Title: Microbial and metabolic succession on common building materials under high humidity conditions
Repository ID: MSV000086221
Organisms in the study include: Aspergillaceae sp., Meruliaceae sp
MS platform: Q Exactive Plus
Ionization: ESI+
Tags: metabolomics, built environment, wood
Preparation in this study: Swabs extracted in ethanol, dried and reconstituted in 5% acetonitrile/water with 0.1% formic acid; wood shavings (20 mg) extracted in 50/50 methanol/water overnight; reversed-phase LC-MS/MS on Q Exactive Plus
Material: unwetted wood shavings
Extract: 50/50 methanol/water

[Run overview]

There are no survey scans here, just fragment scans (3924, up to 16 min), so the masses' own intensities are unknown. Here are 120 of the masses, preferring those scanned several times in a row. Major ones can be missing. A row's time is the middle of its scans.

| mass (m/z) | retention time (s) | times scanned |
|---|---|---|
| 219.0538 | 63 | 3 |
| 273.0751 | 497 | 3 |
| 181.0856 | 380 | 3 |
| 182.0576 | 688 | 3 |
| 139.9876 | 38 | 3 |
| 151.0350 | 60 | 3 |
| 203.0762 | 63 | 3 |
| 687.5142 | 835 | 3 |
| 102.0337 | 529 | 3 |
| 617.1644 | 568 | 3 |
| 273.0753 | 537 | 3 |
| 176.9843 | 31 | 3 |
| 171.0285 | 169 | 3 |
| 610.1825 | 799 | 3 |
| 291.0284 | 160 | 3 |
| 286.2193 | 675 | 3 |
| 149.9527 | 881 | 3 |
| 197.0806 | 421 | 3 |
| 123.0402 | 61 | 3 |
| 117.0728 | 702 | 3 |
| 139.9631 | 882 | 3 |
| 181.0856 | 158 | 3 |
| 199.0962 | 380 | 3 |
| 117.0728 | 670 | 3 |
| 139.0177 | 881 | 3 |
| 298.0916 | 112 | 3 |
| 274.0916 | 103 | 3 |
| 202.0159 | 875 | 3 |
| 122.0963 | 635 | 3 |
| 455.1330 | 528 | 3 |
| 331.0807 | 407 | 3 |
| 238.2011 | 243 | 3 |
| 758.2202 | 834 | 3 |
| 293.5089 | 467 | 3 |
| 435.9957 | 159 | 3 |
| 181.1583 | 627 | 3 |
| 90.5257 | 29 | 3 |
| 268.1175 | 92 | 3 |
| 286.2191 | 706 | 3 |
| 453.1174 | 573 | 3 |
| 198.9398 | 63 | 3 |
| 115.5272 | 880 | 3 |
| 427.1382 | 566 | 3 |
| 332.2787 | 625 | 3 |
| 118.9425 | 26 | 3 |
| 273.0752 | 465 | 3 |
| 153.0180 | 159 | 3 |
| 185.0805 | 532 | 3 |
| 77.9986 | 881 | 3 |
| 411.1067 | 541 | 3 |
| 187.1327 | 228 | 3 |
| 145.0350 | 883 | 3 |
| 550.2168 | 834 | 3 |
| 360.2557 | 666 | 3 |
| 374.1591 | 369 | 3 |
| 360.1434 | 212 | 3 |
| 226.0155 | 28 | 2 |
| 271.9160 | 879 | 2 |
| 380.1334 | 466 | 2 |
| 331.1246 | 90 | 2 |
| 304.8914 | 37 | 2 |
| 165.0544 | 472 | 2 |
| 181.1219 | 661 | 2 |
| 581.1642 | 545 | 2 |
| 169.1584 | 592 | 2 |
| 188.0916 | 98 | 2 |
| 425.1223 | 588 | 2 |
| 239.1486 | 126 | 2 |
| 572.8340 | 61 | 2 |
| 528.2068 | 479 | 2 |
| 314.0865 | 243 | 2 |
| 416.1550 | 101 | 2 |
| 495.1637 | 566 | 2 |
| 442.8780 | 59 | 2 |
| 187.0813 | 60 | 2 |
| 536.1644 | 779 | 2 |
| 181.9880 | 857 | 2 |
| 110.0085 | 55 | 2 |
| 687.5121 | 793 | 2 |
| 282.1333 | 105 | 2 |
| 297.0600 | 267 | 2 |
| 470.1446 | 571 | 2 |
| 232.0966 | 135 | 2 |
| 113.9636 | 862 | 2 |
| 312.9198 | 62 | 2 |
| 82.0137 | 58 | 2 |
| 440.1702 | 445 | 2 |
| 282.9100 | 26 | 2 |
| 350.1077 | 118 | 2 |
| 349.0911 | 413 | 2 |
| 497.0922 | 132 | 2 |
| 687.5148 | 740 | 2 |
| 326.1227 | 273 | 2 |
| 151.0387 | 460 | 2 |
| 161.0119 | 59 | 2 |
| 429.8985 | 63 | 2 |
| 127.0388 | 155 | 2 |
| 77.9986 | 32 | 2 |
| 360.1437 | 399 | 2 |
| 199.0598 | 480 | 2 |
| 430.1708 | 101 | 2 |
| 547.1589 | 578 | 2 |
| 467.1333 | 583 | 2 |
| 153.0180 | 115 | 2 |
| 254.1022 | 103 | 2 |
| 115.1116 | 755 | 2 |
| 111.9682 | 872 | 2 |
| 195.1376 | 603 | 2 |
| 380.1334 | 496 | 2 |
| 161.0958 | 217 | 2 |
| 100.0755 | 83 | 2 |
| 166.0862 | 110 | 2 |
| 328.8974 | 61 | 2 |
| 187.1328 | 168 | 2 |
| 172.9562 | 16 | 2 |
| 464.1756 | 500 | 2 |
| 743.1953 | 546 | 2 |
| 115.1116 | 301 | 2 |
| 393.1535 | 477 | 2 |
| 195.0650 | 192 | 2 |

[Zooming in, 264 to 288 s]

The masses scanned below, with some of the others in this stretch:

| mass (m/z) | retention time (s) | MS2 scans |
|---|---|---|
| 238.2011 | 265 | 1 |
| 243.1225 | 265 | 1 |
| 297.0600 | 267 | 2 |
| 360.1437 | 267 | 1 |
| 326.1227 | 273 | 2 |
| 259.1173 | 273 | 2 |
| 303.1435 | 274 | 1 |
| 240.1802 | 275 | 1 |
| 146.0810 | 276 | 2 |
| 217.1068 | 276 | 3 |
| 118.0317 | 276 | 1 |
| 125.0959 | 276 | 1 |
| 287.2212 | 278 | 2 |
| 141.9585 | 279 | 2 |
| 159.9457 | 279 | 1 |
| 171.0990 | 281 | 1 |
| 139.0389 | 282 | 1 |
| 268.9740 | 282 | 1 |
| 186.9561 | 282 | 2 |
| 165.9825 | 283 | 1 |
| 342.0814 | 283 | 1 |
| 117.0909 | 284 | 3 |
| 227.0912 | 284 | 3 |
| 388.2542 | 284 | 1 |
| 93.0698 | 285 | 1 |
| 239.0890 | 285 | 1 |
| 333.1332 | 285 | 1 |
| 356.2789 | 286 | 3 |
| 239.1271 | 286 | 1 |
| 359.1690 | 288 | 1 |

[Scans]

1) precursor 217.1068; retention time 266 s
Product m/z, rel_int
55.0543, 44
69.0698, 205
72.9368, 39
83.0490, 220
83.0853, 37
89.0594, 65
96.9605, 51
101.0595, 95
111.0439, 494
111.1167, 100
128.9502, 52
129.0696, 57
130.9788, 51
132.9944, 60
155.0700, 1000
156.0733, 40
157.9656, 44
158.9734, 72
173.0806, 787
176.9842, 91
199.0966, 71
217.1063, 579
Composition C10H17O5+; not identified further.
Fragment ions: 55.0543 = C4H7+; 69.0698 = C5H9+; 83.0490 = C5H7O+; 89.0594 = C4H9O2+; 101.0595 = C5H9O2+; 111.0439 = C6H7O2+; 111.1167 = C8H15+; 155.0700 = C8H11O3+ (C2H6O2 lost); 173.0806 = C8H13O4+ (C2H4O lost); 199.0966 = C10H15O4+ (H2O lost); 217.1063 = precursor

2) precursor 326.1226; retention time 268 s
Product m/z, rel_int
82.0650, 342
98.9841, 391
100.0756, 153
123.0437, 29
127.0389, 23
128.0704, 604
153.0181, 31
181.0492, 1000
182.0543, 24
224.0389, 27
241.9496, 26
Best ion formula, uncertain: C15H20NO7+.
Fragment ions: 82.0650 = C5H8N+; 100.0756 = C5H10NO+; 128.0704 = C6H10NO2+; 181.0492 = C9H9O4+

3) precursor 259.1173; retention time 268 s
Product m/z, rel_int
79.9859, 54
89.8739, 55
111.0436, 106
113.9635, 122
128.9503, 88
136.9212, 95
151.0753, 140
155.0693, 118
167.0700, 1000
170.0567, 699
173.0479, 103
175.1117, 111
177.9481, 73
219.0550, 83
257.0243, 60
C12H19O6+; most likely C12H18O6 as [M+H]+. No structure assigned.
Candidates for C12H18O6 [M+H]+, with the chance of each: 3-[4-(hydroxymethyl)-2,6-dimethoxyphenoxy]propane-1,2-diol, COc1cc(CO)cc(OC)c1OCC(O)CO 0.10; other 0.90
Fragment ions: 111.0436 = C6H7O2+; 151.0753 = C9H11O2+; 155.0693 = C8H11O3+; 167.0700 = C9H11O3+ (C3H8O3 lost); 170.0567 = C8H10O4+•

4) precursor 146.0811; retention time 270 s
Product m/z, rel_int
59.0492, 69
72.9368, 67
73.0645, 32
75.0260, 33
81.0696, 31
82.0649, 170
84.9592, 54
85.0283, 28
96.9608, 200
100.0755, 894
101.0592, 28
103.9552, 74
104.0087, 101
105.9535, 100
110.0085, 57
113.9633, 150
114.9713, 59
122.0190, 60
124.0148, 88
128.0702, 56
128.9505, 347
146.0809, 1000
C6H12NO3+; most likely C6H11NO3 as [M+H]+. No structure assigned.
Fragment ions: 59.0492 = C3H7O+ (C3H5NO2 lost); 82.0649 = C5H8N+ (CH2O2 + H2O lost); 100.0755 = C5H10NO+ (CH2O2 lost); 128.0702 = C6H10NO2+ (H2O lost); 146.0809 = precursor

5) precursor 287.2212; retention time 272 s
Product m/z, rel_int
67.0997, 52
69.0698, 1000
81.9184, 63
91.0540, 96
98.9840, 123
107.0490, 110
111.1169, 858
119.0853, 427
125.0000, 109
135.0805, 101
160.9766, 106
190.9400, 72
C16H30O4, seen as [M+H]+; assigned to 2,2,4-Trimethyl-1,3-pentadienol diisobutyrate, CC(C)C(=O)OCC(C)(C)C(OC(=O)C(C)C)C(C)C.
Candidates for C16H30O4 [M+H]+, with the chance of each: 2,2,4-Trimethyl-1,3-pentadienol diisobutyrate, CC(C)C(=O)OCC(C)(C)C(OC(=O)C(C)C)C(C)C 0.94; other 0.06
Fragment ions: 69.0698 = C5H9+; 91.0540 = C7H7+; 107.0490 = C7H7O+; 111.1169 = C8H15+; 119.0853 = C9H11+; 135.0805 = C9H11O+

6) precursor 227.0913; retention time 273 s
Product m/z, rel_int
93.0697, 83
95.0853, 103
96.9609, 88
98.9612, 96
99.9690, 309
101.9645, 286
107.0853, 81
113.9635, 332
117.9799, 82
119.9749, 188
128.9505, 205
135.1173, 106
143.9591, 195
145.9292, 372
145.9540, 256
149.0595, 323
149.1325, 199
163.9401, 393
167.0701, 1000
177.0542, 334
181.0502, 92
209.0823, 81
C11H15O5+; most likely C11H14O5 as [M+H]+. No structure assigned. Much of the strong signal is not assigned to this ion.

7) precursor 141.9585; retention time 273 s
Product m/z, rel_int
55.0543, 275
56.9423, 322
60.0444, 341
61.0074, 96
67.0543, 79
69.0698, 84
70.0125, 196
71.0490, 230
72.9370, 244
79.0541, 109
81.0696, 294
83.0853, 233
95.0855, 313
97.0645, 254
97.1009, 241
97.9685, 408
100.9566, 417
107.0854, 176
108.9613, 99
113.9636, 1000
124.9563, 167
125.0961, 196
Reads as iron adduct ion (FeC3H4NO2+).

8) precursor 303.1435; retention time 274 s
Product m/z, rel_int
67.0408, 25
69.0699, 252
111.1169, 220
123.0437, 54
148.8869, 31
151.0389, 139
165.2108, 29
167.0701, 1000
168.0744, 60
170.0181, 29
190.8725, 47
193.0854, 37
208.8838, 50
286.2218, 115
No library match. Tentative formulas, best first: C14H23O7+, score 0.65. Top candidate: [M+H]+ of C14H22O7. If C14H23O7+: fragment formulas: 167.0701 C9H11O3+, 151.0389 C8H7O3+, 123.0437 C7H7O2+, 111.1169 C8H15+, 69.0699 C5H9+.

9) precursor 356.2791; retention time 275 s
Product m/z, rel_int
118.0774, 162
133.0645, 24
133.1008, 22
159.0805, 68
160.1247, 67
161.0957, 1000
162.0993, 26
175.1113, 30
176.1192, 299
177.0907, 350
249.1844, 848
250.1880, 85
[M+NH4]+ of C20H34O4; best candidate, uncertain: 1,4-bis(2-tert-butylperoxypropan-2-yl)benzene, CC(C)(C)OOC(C)(C)c1ccc(C(C)(C)OOC(C)(C)C)cc1.
Candidates for C20H34O4 [M+NH4]+, with the chance of each: 1,4-bis(2-tert-butylperoxypropan-2-yl)benzene, CC(C)(C)OOC(C)(C)c1ccc(C(C)(C)OOC(C)(C)C)cc1 0.57; other 0.43
Fragment ions: 118.0774 = C9H10+•; 159.0805 = C11H11O+; 161.0957 = C11H13O+; 176.1192 = C12H16O+•; 177.0907 = C11H13O2+

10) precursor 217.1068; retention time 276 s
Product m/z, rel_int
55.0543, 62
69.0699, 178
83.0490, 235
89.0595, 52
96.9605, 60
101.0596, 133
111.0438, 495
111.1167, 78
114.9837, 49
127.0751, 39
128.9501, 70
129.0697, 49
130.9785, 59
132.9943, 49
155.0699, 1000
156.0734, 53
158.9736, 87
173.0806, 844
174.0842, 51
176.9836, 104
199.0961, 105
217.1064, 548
Composition C10H17O5+; not identified further.
Fragment ions: 55.0543 = C4H7+; 69.0699 = C5H9+; 83.0490 = C5H7O+; 89.0595 = C4H9O2+; 101.0596 = C5H9O2+; 111.0438 = C6H7O2+; 111.1167 = C8H15+; 155.0699 = C8H11O3+ (C2H6O2 lost); 173.0806 = C8H13O4+ (C2H4O lost); 199.0961 = C10H15O4+ (H2O lost); 217.1064 = precursor

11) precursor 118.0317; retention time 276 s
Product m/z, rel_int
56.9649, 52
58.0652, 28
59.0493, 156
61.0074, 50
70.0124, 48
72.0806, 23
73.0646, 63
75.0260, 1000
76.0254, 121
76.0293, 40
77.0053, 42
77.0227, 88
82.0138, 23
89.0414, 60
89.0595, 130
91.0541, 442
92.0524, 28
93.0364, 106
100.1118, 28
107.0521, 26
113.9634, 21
Reads as aluminium adduct ion (AlC2H7N2O2+).

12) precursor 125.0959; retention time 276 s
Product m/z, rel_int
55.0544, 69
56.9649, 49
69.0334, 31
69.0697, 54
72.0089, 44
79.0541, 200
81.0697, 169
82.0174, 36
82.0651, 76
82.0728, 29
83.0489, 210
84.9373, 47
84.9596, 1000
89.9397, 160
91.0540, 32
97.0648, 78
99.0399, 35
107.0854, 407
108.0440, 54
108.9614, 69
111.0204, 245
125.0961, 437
Composition C8H13O+; not identified further.

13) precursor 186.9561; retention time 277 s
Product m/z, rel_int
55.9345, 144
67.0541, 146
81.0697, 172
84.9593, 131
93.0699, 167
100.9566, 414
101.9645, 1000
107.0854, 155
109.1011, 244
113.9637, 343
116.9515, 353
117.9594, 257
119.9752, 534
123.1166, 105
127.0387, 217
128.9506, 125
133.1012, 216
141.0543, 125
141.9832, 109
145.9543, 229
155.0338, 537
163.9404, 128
Likely inorganic or metal-containing ion.

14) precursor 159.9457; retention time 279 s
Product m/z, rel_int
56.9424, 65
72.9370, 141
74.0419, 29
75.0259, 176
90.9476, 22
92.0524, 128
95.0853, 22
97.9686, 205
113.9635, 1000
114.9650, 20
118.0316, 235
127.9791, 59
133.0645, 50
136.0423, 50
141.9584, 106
Likely inorganic or metal-containing ion.

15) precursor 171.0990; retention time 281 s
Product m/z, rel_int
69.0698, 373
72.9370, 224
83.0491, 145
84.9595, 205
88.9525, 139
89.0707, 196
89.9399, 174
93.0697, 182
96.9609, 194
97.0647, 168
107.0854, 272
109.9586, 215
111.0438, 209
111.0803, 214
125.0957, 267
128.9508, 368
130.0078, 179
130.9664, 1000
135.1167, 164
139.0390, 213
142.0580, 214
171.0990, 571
Composition C7H16NaO3+; not identified further. This ion alone may not settle the call. Much of the strong signal is not assigned to this ion.

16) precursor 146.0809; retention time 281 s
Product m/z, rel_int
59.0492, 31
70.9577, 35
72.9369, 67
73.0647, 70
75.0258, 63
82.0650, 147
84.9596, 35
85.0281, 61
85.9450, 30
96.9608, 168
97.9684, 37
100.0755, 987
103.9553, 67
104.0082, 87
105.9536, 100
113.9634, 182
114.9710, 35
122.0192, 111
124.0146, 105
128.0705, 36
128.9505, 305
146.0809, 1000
C6H12NO3+; most likely C6H11NO3 as [M+H]+. No structure assigned.
Fragment ions: 73.0647 = C4H9O+ (C2H3NO2 lost); 82.0650 = C5H8N+ (CH2O2 + H2O lost); 85.0281 = C4H5O2+ (C2H7NO lost); 100.0755 = C5H10NO+ (CH2O2 lost); 146.0809 = precursor

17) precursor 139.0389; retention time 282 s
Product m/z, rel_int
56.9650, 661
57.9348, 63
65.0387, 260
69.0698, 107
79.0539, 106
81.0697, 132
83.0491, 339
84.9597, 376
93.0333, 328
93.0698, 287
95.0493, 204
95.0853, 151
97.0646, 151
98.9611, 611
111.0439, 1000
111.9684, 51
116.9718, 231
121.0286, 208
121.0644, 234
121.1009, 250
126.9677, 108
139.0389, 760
Composition C7H7O3+; not identified further.

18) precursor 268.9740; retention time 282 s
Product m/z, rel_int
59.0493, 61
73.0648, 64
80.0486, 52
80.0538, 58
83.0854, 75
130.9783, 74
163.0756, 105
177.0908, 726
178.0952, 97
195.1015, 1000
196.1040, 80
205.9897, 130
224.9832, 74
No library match. No confident formula. Small ions: 59.0493 C3H7O+.

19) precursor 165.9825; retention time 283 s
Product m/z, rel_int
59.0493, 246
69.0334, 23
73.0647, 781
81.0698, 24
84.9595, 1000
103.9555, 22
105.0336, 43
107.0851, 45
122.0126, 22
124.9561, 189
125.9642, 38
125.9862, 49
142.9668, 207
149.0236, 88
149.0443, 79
Likely inorganic or metal-containing ion.

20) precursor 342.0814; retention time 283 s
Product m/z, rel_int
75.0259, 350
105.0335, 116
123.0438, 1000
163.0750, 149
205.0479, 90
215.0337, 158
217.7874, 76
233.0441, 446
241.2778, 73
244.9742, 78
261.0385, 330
Best ion formula, uncertain: C14H16NO9+.
Fragment ions: 105.0335 = C7H5O+; 123.0438 = C7H7O2+; 163.0750 = C10H11O2+; 215.0337 = C12H7O4+; 233.0441 = C12H9O5+; 261.0385 = C13H9O6+

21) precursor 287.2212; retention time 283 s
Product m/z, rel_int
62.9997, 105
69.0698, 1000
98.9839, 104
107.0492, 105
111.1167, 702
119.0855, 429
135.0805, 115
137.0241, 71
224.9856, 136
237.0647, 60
C16H30O4, seen as [M+H]+; assigned to 2,2,4-Trimethyl-1,3-pentadienol diisobutyrate, CC(C)C(=O)OCC(C)(C)C(OC(=O)C(C)C)C(C)C.
Candidates for C16H30O4 [M+H]+, with the chance of each: 2,2,4-Trimethyl-1,3-pentadienol diisobutyrate, CC(C)C(=O)OCC(C)(C)C(OC(=O)C(C)C)C(C)C 0.94; other 0.06
Fragment ions: 69.0698 = C5H9+; 107.0492 = C7H7O+; 111.1167 = C8H15+; 119.0855 = C9H11+; 135.0805 = C9H11O+

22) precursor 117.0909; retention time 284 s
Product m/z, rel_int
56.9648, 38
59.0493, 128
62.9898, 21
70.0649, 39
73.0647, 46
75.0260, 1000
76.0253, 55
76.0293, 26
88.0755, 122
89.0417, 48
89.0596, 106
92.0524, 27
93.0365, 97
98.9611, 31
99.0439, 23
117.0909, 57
Composition C6H13O2+; not identified further. This scan alone may not settle the call. Much of the strong signal is not assigned to this ion.

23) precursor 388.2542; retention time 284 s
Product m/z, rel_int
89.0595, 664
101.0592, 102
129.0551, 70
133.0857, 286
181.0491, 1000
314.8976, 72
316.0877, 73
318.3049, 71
[M+NH4]+ of C16H34O9, probably Octaethylene glycol, OCCOCCOCCOCCOCCOCCOCCOCCO.
Candidates for C16H34O9 [M+NH4]+, with the chance of each: Octaethylene glycol, OCCOCCOCCOCCOCCOCCOCCOCCO 0.82; other 0.18
Fragment ions: 89.0595 = C4H9O2+ from *CCOCCO; 101.0592 = C5H9O2+; 129.0551 = C6H9O3+; 133.0857 = C6H13O3+ from *CCOCCOCCO; 181.0491 = C9H9O4+

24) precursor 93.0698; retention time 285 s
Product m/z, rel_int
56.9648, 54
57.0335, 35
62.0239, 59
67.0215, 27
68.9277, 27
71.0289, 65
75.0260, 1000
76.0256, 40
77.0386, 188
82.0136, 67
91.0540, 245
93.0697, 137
Composition C7H9+; not identified further. Much of the strong signal is not assigned to this ion.

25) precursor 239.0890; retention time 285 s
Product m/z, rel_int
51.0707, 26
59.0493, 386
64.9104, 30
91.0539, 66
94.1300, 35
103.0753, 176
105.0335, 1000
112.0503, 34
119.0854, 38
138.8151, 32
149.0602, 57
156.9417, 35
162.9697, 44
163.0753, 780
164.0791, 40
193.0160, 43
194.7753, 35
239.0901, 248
[M+Na]+ of C10H16O5; best candidate, uncertain: Lactone G (AA-DEG), O=C1CCCCC(=O)OCCOCCO1. This ion alone may not settle the call.
Fragment ions: 59.0493 = C3H7O+; 91.0539 = C7H7+; 103.0753 = C5H11O2+; 105.0335 = C7H5O+; 149.0602 = C9H9O2+; 163.0753 = C10H11O2+; 239.0901 = precursor

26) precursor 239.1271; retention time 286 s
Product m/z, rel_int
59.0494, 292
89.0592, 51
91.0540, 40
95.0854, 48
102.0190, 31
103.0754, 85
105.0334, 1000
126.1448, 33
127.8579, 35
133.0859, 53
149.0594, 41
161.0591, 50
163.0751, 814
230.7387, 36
C13H19O4+; most likely C13H18O4 as [M+H]+. No structure assigned.
Candidates for C13H18O4 [M+H]+, with the chance of each: 2-[2-(2-methoxyethoxy)ethoxy]-1-phenylethanone, COCCOCCOCC(=O)c1ccccc1 0.14; 1-(2-hydroxypropoxy)propan-2-yl benzoate, CC(O)COCC(C)OC(=O)c1ccccc1 0.09; other 0.77
Fragment ions: 59.0494 = C3H7O+; 89.0592 = C4H9O2+; 91.0540 = C7H7+; 95.0854 = C7H11+; 103.0754 = C5H11O2+; 105.0334 = C7H5O+; 133.0859 = C6H13O3+; 149.0594 = C9H9O2+ (C4H10O2 lost); 161.0591 = C10H9O2+; 163.0751 = C10H11O2+ (C3H8O2 lost)

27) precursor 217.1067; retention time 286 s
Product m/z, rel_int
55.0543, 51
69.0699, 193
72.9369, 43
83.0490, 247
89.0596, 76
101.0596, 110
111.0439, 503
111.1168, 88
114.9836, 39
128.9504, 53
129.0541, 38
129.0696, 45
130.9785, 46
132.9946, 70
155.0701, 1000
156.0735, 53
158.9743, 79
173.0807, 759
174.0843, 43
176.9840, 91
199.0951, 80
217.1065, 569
Composition C10H17O5+; not identified further.
Fragment ions: 55.0543 = C4H7+; 69.0699 = C5H9+; 83.0490 = C5H7O+; 89.0596 = C4H9O2+; 101.0596 = C5H9O2+; 111.0439 = C6H7O2+; 111.1168 = C8H15+; 155.0701 = C8H11O3+ (C2H6O2 lost); 173.0807 = C8H13O4+ (C2H4O lost); 217.1065 = precursor

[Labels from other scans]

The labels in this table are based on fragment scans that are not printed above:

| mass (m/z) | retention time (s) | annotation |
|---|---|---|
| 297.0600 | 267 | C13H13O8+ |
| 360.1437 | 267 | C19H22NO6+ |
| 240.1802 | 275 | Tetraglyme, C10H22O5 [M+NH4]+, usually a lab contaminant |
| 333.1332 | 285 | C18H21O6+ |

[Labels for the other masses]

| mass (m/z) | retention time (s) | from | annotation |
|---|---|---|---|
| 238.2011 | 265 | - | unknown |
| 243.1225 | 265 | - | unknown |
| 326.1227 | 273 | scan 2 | tentatively C15H20NO7+ |
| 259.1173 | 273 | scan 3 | probably C12H18O6 [M+H]+ |
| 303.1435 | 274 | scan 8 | unknown |
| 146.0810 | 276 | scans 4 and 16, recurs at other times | probably C6H11NO3 [M+H]+ (perhaps background, or a peak's tail) |
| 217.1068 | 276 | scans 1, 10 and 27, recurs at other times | C10H17O5+ (perhaps background, or a peak's tail) |
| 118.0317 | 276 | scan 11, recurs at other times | probably an aluminium adduct ion (perhaps background, or a peak's tail) |
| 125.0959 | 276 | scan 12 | probably C8H13O+ |
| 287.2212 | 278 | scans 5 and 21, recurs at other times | 2,2,4-Trimethyl-1,3-pentadienol diisobutyrate, C16H30O4 [M+H]+, usually a lab contaminant (perhaps background, or a peak's tail) |
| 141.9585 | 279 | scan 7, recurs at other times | probably an iron adduct ion (perhaps background, or a peak's tail) |
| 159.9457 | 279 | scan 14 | probably an inorganic or metal-containing ion |
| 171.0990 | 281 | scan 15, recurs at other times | probably C7H16NaO3+ (the spectrum may be mixed) (perhaps background, or a peak's tail) |
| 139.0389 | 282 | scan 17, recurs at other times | probably C7H7O3+ (perhaps background, or a peak's tail) |
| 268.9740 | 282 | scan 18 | unknown |
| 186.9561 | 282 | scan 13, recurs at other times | probably an inorganic or metal-containing ion (perhaps background, or a peak's tail) |
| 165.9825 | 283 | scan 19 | probably an inorganic or metal-containing ion |
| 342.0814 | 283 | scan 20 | tentatively C14H16NO9+ |
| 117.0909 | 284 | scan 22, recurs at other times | probably C6H13O2+ (the spectrum may be mixed) (perhaps background, or a peak's tail) |
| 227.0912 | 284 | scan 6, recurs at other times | probably C11H14O5 [M+H]+ (the spectrum may be mixed) (perhaps background, or a peak's tail) |
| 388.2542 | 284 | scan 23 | likely Octaethylene glycol, C16H34O9 [M+NH4]+, usually a lab contaminant |
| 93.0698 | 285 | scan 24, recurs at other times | probably C7H9+ (the spectrum may be mixed) (perhaps background, or a peak's tail) |
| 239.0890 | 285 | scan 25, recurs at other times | tentatively Lactone G (AA-DEG), C10H16O5 [M+Na]+, usually a lab contaminant (perhaps background, or a peak's tail) |
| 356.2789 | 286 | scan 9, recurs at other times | tentatively 1,4-bis(2-tert-butylperoxypropan-2-yl)benzene, C20H34O4 [M+NH4]+, usually a lab contaminant (perhaps background, or a peak's tail) |
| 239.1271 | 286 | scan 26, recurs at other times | probably C13H18O4 [M+H]+ (perhaps background, or a peak's tail) |
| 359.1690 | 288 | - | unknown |